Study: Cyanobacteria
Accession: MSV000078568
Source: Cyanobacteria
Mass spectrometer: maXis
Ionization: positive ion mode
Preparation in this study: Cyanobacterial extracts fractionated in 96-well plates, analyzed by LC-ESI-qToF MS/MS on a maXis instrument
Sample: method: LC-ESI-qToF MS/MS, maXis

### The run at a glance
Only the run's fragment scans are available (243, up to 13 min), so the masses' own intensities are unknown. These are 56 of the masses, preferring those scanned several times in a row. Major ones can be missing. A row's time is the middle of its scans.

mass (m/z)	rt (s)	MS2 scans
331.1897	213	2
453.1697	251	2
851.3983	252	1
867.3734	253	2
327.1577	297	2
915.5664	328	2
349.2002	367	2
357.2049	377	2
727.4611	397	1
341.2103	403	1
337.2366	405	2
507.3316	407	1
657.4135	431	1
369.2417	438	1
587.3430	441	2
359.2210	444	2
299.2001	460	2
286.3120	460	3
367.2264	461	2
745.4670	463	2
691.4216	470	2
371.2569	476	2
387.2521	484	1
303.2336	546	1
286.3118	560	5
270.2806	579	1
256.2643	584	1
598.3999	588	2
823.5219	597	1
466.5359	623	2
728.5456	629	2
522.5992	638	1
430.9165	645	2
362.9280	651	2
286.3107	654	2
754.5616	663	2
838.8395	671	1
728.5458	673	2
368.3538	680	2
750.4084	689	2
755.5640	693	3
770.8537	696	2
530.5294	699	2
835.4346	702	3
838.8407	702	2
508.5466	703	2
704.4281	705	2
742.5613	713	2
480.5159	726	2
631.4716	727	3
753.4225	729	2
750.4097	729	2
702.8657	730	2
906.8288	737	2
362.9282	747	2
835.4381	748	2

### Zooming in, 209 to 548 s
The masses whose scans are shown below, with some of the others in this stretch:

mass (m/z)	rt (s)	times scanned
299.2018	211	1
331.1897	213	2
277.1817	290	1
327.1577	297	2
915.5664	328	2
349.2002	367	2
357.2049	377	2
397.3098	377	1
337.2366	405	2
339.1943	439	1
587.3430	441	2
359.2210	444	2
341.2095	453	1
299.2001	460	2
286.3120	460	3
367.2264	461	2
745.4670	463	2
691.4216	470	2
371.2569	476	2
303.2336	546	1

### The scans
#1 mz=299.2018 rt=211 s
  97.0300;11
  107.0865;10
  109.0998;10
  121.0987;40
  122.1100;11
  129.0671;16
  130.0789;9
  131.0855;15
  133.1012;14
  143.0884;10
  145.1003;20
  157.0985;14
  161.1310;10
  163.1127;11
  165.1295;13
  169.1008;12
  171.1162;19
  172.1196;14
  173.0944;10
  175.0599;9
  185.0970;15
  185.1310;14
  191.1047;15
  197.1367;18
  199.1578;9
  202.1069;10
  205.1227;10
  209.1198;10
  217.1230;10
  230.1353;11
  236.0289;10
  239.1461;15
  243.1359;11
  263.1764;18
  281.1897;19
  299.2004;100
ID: Neutral losses: H2O to 281.1897. Assigned product ions: 281.1897 C20H25O+, 171.1162 C13H15+, 145.1003 C11H13+. Ion formula probably C20H27O2+. Estimated probability 0.87.

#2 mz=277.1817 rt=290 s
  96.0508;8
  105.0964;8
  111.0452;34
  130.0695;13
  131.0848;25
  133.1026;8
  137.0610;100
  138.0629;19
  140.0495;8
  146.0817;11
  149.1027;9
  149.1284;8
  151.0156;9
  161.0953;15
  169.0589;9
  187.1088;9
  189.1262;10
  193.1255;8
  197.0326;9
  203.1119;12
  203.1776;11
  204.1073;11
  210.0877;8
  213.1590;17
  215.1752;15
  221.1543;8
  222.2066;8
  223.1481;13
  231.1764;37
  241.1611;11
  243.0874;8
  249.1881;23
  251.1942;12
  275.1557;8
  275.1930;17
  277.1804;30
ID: Neutral losses: CO to 249.1881, 2 H2O to 241.1611, CH2O2 to 231.1764, 3 H2O to 223.1481. Assigned product ions: 231.1764 C16H23O+, 137.0610 C8H9O2+, 131.0848 C10H11+, 111.0452 C6H7O2+. Ion formula probably C17H25O3+. Estimated probability 0.69.

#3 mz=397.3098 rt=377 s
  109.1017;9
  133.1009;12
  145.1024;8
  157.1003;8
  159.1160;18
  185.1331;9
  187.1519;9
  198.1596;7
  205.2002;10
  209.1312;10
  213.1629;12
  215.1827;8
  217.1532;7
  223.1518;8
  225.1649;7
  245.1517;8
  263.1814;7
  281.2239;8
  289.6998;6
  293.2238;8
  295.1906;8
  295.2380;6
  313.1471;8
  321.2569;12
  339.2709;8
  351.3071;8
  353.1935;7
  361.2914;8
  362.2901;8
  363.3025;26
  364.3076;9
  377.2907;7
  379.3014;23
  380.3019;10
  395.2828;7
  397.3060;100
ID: Neutral losses: H2O to 379.3014. Ion formula probably C27H41O2+.

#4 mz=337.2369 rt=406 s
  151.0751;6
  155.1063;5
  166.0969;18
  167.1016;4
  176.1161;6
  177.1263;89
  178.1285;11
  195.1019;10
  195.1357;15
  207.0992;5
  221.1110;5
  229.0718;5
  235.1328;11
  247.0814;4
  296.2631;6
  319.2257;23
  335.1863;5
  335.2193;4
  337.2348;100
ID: Fragment formulas: 319.2257 C18H32NaO3+, 235.1328 C12H20NaO3+, 207.0992 C10H16NaO3+, 155.1063 C9H15O2+, 151.0751 C9H11O2+. Likely formula C18H34O4 ([M+Na]+, ion C18H34NaO4+). Estimated probability 0.91.

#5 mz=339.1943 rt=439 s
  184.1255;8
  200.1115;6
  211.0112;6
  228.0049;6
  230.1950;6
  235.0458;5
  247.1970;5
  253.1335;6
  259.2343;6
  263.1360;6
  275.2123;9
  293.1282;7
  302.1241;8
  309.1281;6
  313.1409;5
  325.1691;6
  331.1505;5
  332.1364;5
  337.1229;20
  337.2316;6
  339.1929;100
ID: The ion is C20H28NaO3+. This ion alone may not settle the call.

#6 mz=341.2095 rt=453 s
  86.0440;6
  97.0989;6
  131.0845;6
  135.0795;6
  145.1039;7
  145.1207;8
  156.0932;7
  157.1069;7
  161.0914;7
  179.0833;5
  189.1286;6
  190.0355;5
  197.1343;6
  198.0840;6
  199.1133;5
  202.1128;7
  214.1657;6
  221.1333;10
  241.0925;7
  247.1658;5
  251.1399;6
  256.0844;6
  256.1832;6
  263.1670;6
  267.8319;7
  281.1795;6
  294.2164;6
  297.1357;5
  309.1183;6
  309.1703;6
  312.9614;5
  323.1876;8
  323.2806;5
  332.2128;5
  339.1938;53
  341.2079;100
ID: Ion formula probably C20H30NaO3+. This ion alone may not settle the call.

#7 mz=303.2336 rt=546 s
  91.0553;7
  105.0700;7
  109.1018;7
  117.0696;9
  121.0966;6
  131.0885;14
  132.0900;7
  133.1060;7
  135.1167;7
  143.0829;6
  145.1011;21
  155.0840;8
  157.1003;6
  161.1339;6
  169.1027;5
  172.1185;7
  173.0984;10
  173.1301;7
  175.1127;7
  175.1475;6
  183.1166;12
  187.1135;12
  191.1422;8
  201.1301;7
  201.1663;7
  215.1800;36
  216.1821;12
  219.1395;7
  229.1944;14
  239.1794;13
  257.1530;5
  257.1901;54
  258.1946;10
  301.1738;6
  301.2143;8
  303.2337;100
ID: Peaks explained: 257.1901 C18H25O+, 239.1794 C18H23+, 229.1944 C17H25+, 215.1800 C16H23+, 187.1135 C13H15O+, 145.1011 C11H13+. The ion is C20H31O2+. Estimated probability 0.94.

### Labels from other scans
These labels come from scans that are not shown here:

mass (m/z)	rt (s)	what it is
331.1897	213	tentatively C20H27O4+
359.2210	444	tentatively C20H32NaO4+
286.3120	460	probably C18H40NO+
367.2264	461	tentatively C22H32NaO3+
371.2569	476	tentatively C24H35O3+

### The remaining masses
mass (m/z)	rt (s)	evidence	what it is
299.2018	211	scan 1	tentatively C20H27O2+
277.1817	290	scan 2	tentatively C17H25O3+
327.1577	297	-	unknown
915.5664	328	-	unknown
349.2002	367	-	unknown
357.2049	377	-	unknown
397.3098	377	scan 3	tentatively C27H41O2+
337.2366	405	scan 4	probably C18H34O4 [M+Na]+
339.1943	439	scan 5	probably C20H28NaO3+
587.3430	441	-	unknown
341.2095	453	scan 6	tentatively C20H30NaO3+
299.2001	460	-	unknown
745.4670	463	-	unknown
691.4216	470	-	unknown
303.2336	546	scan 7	C20H31O2+